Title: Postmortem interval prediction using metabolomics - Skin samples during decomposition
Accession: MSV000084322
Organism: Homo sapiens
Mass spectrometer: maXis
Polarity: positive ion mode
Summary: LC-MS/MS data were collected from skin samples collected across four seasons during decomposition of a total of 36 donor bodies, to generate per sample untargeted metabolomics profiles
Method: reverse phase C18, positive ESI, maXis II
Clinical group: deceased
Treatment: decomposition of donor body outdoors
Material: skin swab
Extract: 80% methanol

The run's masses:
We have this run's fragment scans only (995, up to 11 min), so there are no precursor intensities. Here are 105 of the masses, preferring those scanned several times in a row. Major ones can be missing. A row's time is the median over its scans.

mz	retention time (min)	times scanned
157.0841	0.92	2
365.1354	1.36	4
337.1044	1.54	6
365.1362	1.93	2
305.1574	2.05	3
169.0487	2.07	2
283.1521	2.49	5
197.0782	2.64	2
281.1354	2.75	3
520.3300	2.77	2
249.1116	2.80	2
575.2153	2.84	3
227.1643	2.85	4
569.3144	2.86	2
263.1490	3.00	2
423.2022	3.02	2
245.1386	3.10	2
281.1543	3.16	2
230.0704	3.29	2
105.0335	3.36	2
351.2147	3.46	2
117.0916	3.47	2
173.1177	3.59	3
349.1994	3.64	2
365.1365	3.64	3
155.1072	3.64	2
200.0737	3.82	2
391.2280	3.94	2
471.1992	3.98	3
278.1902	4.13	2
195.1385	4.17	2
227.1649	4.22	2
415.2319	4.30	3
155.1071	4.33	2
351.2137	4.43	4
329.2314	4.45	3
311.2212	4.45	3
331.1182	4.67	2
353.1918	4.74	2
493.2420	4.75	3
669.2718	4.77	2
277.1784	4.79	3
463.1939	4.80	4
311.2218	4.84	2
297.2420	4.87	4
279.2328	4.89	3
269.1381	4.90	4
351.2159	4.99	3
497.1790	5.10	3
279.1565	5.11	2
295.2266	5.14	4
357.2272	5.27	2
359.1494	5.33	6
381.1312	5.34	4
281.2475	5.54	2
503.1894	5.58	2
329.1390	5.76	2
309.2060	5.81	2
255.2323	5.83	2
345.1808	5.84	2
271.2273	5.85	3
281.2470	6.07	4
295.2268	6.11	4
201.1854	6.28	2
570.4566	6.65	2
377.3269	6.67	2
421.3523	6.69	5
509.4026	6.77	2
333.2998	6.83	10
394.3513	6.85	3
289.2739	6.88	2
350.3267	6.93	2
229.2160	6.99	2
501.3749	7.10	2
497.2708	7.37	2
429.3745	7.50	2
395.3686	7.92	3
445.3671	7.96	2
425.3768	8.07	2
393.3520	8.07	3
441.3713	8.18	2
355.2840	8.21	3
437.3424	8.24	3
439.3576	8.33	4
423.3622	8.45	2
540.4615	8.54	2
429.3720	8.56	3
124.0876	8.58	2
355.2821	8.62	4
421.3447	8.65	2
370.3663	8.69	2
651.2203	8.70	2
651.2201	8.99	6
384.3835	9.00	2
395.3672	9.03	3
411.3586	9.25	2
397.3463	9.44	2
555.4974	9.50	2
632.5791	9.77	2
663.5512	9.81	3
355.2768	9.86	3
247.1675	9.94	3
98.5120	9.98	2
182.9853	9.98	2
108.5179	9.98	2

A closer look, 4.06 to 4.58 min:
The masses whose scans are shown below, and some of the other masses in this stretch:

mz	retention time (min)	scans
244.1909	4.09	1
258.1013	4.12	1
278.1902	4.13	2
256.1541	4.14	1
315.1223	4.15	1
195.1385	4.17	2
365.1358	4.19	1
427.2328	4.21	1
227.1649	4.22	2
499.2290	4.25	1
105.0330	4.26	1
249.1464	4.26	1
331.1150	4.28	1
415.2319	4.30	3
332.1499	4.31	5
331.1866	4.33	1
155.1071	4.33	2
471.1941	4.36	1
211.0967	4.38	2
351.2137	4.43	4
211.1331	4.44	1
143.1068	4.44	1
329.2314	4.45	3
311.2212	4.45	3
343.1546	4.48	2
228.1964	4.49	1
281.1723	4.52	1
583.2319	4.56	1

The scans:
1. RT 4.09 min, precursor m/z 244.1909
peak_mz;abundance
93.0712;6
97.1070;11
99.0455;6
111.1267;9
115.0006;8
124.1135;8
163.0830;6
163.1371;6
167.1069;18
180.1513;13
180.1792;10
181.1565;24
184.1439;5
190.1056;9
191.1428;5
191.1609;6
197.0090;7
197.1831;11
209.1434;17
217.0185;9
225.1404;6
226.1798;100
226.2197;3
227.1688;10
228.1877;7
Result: Ion C13H26NO3+, likely [M+H]+ of C13H25NO3; structure open.
Peak formulas, by exact mass:
- 93.0712 C7H9+
- 99.0455 C5H7O2+ (C8H19NO lost)
- 124.1135 C8H14N+ (C5H12O3 lost)
- 167.1069 C10H15O2+
- 191.1428 C13H19O+ (2 H2O + NH3 lost)
- 226.1798 C13H24NO2+ (H2O lost)
Ranked candidates for C13H25NO3 [M+H]+:
- N-Undecanoylglycine, CCCCCCCCCCC(=O)NCC(=O)O 21%
- not listed 79%

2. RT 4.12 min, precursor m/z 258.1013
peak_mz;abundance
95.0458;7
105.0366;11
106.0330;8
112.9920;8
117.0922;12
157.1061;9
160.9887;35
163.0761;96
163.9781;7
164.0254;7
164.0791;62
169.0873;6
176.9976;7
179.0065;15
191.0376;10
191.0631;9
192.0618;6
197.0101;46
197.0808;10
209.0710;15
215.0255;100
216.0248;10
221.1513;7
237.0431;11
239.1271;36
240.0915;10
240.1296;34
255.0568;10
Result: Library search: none. No formula scored well. Mass differences fit H2O to 240.0915.

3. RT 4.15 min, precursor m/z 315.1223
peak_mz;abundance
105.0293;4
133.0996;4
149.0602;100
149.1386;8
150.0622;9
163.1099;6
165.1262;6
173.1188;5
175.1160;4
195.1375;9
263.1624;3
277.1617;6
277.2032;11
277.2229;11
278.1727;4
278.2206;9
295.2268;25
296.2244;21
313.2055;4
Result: Tentative composition C18H19O5+.
Peak formulas, by exact mass:
- 133.0996 C10H13+ (C8H6O5 lost)
- 149.0602 C9H9O2+ (C9H10O3 lost)
Ranked candidates for C18H18O5 [M+H]+:
- Diethylene glycol dibenzoate, O=C(OCCOCCOC(=O)c1ccccc1)c1ccccc1 34%
- not listed 66%

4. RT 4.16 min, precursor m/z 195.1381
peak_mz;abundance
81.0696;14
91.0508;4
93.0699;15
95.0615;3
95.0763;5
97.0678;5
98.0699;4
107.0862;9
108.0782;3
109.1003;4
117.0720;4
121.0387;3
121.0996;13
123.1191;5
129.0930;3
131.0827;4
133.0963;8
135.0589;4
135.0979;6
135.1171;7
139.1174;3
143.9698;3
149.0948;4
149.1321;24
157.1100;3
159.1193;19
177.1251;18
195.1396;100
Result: The ion is C12H19O2+. This scan alone may not settle the call.

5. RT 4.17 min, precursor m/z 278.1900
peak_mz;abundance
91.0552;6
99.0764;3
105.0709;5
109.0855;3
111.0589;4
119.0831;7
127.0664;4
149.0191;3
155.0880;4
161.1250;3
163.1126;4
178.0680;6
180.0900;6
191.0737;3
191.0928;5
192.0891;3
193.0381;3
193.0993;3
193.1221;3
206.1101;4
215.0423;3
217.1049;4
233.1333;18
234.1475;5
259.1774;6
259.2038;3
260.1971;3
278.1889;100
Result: Tentative composition C20H24N+.

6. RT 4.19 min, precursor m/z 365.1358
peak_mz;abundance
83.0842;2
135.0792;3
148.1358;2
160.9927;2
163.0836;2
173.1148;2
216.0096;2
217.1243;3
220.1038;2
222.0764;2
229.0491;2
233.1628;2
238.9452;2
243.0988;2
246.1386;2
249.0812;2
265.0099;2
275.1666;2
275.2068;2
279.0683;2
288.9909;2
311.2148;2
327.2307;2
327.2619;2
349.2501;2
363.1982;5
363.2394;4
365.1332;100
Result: The ion is C20H22NaO5+. This ion alone may not settle the call.

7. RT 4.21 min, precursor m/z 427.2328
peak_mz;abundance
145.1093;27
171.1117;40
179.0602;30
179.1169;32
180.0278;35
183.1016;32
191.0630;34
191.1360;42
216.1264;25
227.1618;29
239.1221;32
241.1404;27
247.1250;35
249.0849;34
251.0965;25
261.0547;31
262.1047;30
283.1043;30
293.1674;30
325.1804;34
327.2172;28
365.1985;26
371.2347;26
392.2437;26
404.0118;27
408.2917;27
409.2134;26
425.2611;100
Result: Tentative composition C20H36NaO8+. This ion alone may not settle the call. Some main peaks are unassigned, so the spectrum may be mixed.

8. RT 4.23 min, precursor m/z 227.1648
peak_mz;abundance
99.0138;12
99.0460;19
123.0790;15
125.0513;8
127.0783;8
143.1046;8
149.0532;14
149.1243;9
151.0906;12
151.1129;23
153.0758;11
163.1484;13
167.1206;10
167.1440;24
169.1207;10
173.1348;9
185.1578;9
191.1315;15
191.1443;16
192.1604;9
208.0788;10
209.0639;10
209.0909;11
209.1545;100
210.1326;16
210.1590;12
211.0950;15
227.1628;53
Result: Tentative composition C13H23O3+.
Peak formulas, by exact mass:
- 123.0790 C8H11O+ (C5H12O2 lost)
- 151.1129 C10H15O+ (C3H8O2 lost)
- 163.1484 C12H19+ (CH2O2 + H2O lost)
- 167.1440 C11H19O+ (C2H4O2 lost)
- 169.1207 C10H17O2+ (C3H6O lost)
- 191.1443 C13H19O+ (2 H2O lost)
- 209.1545 C13H21O2+ (H2O lost)
- 227.1628 C13H23O3+ (precursor)

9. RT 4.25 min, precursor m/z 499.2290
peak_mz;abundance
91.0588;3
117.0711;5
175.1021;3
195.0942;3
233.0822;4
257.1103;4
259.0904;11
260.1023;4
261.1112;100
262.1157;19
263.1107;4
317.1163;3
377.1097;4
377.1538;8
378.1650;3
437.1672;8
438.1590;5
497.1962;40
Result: Tentative composition C26H36NaO8+.
Peak formulas, by exact mass:
- 117.0711 C9H9+
- 233.0822 C13H13O4+
- 377.1538 C18H26NaO7+ (C8H10O lost)

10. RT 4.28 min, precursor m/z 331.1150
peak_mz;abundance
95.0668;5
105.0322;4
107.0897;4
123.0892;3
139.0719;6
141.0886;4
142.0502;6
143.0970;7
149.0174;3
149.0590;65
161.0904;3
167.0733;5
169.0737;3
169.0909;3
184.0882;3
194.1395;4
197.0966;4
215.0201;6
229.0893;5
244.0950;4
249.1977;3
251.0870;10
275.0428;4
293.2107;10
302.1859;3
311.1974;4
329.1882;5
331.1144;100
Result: Ion C18H19O6+, likely [M+H]+ of C18H18O6; structure open. This scan alone may not settle the call.
Peak formulas, by exact mass:
- 105.0322 C7H5O+
- 149.0590 C9H9O2+ (C9H10O4 lost)
- 197.0966 C14H13O+ (C4H6O5 lost)
- 331.1144 C18H19O6+ (precursor)

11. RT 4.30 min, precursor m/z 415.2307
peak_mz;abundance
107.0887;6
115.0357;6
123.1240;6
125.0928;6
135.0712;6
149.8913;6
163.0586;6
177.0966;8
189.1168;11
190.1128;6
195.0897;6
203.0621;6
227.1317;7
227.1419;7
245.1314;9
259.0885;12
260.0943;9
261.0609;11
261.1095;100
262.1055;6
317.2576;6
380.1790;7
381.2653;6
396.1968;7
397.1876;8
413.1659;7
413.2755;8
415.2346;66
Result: Tentative composition C21H35O8+. This ion alone may not settle the call. Some main peaks are unassigned, so the spectrum may be mixed.

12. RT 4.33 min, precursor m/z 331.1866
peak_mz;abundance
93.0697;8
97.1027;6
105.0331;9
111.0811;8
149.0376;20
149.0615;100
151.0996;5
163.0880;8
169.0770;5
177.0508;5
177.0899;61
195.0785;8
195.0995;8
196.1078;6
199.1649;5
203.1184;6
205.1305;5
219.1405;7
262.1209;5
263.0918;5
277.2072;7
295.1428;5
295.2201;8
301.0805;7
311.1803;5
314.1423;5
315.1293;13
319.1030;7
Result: Tentative composition C20H27O4+. This scan alone may not settle the call.
Peak formulas, by exact mass:
- 93.0697 C7H9+
- 97.1027 C7H13+
- 105.0331 C7H5O+
- 111.0811 C7H11O+
- 149.0615 C9H9O2+ (C11H18O2 lost)
- 177.0899 C11H13O2+ (C9H14O2 lost)
- 219.1405 C14H19O2+ (C6H8O2 lost)

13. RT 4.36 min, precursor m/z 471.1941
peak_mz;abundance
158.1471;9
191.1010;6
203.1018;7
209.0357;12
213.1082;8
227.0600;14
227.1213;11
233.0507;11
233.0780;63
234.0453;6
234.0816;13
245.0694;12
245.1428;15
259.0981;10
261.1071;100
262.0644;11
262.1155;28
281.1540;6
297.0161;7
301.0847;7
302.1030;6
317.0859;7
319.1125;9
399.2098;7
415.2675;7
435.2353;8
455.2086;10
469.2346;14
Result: Ion C24H32NaO8+, likely [M+Na]+ of C24H32O8; structure open. This scan alone may not settle the call.
Peak formulas, by exact mass:
- 213.1082 C9H18NaO4+
- 233.0780 C11H14NaO4+
- 259.0981 C15H15O4+
- 261.1071 C13H18NaO4+
- 319.1125 C15H20NaO6+ (C9H12O2 lost)

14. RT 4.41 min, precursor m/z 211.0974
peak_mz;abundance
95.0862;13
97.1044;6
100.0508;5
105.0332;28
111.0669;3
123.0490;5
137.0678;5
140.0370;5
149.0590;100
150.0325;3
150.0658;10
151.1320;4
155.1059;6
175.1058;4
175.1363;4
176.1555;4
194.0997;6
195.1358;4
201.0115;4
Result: Likely 2-(2-Hydroxyethoxy)ethyl benzoate, O=C(OCCOCCO)c1ccccc1 (C11H14O4, [M+H]+). Likely class: Benzene and substituted derivatives. This scan alone may not settle the call.
Peak formulas, by exact mass:
- 95.0862 C7H11+ (C4H4O4 lost)
- 105.0332 C7H5O+ benzoyl
- 149.0590 C9H9O2+ (C2H6O2 lost)
- 155.1059 C9H15O2+ (C2O2 lost)
Ranked candidates for C11H14O4 [M+H]+:
- 2-(2-Hydroxyethoxy)ethyl benzoate, O=C(OCCOCCO)c1ccccc1 77%
- not listed 23%

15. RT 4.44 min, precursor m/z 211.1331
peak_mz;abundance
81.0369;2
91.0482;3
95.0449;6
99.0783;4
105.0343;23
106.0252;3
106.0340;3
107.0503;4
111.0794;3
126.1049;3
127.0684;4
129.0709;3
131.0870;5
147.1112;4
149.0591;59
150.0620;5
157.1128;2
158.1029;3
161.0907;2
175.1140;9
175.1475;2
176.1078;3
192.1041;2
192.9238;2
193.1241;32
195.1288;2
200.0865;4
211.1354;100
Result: Ion C12H19O3+, likely [M+H]+ of C12H18O3; structure open.
Peak formulas, by exact mass:
- 105.0343 C7H5O+
- 107.0503 C7H7O+ (C5H12O2 lost)
- 111.0794 C7H11O+ (C5H8O2 lost)
- 129.0709 C10H9+
- 131.0870 C10H11+
- 149.0591 C9H9O2+
- 193.1241 C12H17O2+ (H2O lost)
- 211.1354 C12H19O3+ (precursor)

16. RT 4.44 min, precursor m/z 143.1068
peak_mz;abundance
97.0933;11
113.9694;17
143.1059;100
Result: The ion is C8H15O2+. This scan alone may not settle the call.

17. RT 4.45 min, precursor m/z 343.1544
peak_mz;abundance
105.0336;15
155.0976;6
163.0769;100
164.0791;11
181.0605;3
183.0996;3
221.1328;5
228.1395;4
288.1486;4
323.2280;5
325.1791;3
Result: Likely Di(propylene glycol) dibenzoate, CC(COCC(C)OC(=O)c1ccccc1)OC(=O)c1ccccc1 (C20H22O5, [M+H]+). This scan alone may not settle the call.
Peak formulas, by exact mass:
- 105.0336 C7H5O+ benzoyl
- 163.0769 C10H11O2+ (C10H12O3 lost)
- 221.1328 C17H17+ (C3H6O5 lost)
Ranked candidates for C20H22O5 [M+H]+:
- Di(propylene glycol) dibenzoate, CC(COCC(C)OC(=O)c1ccccc1)OC(=O)c1ccccc1 74%
- 2-(2-benzoyloxypropoxy)propyl benzoate, CC(COC(=O)c1ccccc1)OCC(C)OC(=O)c1ccccc1 5%
- 3-(2-benzoyloxypropoxy)propyl benzoate, CC(COCCCOC(=O)c1ccccc1)OC(=O)c1ccccc1 3%
- not listed 18%

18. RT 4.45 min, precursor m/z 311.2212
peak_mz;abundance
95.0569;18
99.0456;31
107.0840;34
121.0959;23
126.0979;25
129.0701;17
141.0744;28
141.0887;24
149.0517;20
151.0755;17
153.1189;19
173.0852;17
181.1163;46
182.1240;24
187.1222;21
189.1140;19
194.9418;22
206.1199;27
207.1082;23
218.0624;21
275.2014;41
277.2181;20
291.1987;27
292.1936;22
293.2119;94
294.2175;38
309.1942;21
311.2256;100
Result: Tentative composition C18H31O4+. Some main peaks are unassigned, so the spectrum may be mixed.

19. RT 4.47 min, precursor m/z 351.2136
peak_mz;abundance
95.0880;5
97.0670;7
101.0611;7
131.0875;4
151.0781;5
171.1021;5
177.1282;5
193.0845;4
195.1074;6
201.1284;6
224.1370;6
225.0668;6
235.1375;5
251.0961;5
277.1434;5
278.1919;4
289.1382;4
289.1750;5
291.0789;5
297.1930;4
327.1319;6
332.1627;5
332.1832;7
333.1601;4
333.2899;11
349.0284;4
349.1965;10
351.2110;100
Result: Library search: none. No formula scored well. Fragments with one fitting formula: 101.0611 C5H9O2+.

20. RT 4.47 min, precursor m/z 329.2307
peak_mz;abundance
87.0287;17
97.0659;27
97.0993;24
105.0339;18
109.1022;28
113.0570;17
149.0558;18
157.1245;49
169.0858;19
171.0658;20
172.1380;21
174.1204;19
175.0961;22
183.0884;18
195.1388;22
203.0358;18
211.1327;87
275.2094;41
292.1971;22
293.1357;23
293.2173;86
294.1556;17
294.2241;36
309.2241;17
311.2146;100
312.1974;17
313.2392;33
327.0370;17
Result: Tentative composition C18H33O5+. This scan alone may not settle the call. Some main peaks are unassigned, so the spectrum may be mixed.

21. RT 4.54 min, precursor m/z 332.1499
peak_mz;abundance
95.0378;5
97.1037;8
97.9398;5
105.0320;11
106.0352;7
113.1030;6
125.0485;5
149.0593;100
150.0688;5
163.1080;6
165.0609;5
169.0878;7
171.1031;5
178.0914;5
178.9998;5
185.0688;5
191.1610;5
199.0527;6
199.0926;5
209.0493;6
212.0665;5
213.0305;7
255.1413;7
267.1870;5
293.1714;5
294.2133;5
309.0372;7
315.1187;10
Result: Tentative composition C18H22NO5+.
Peak formulas, by exact mass:
- 105.0320 C7H5O+
- 149.0593 C9H9O2+ (C9H13NO3 lost)
- 169.0878 C9H13O3+ (C9H9NO2 lost)
- 171.1031 C9H15O3+ (C9H7NO2 lost)

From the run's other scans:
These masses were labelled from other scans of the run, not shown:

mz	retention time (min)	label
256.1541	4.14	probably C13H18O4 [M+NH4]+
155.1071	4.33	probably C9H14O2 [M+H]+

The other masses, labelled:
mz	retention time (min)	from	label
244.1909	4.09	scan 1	probably C13H25NO3 [M+H]+
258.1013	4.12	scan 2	unlabelled
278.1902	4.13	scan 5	tentatively C20H24N+
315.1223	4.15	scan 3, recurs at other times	tentatively C18H19O5+ (perhaps background, or a peak's tail)
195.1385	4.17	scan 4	probably C12H19O2+
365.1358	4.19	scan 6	probably C20H22NaO5+
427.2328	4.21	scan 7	tentatively C20H36NaO8+ (the spectrum may be mixed)
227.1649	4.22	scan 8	tentatively C13H23O3+
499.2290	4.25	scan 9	tentatively C26H36NaO8+
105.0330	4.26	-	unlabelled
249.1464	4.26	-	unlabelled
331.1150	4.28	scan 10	probably C18H18O6 [M+H]+
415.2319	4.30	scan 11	tentatively C21H35O8+ (the spectrum may be mixed)
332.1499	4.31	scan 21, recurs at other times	tentatively C18H22NO5+ (perhaps background, or a peak's tail)
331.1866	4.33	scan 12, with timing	tentatively C20H27O4+, though it may just be [2M+Na]+ of the molecule that gives 155.1071 (C9H14O2)
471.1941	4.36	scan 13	probably C24H32O8 [M+Na]+
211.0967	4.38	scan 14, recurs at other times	likely 2-(2-Hydroxyethoxy)ethyl benzoate, C11H14O4 [M+H]+, usually a lab contaminant (perhaps background, or a peak's tail)
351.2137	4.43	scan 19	unlabelled
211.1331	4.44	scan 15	probably C12H18O3 [M+H]+
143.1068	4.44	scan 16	probably C8H15O2+
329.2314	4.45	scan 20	tentatively C18H33O5+ (the spectrum may be mixed)
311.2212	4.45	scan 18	tentatively C18H31O4+ (the spectrum may be mixed)
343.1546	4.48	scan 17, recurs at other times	likely Di(propylene glycol) dibenzoate, C20H22O5 [M+H]+, usually a lab contaminant (perhaps background, or a peak's tail)
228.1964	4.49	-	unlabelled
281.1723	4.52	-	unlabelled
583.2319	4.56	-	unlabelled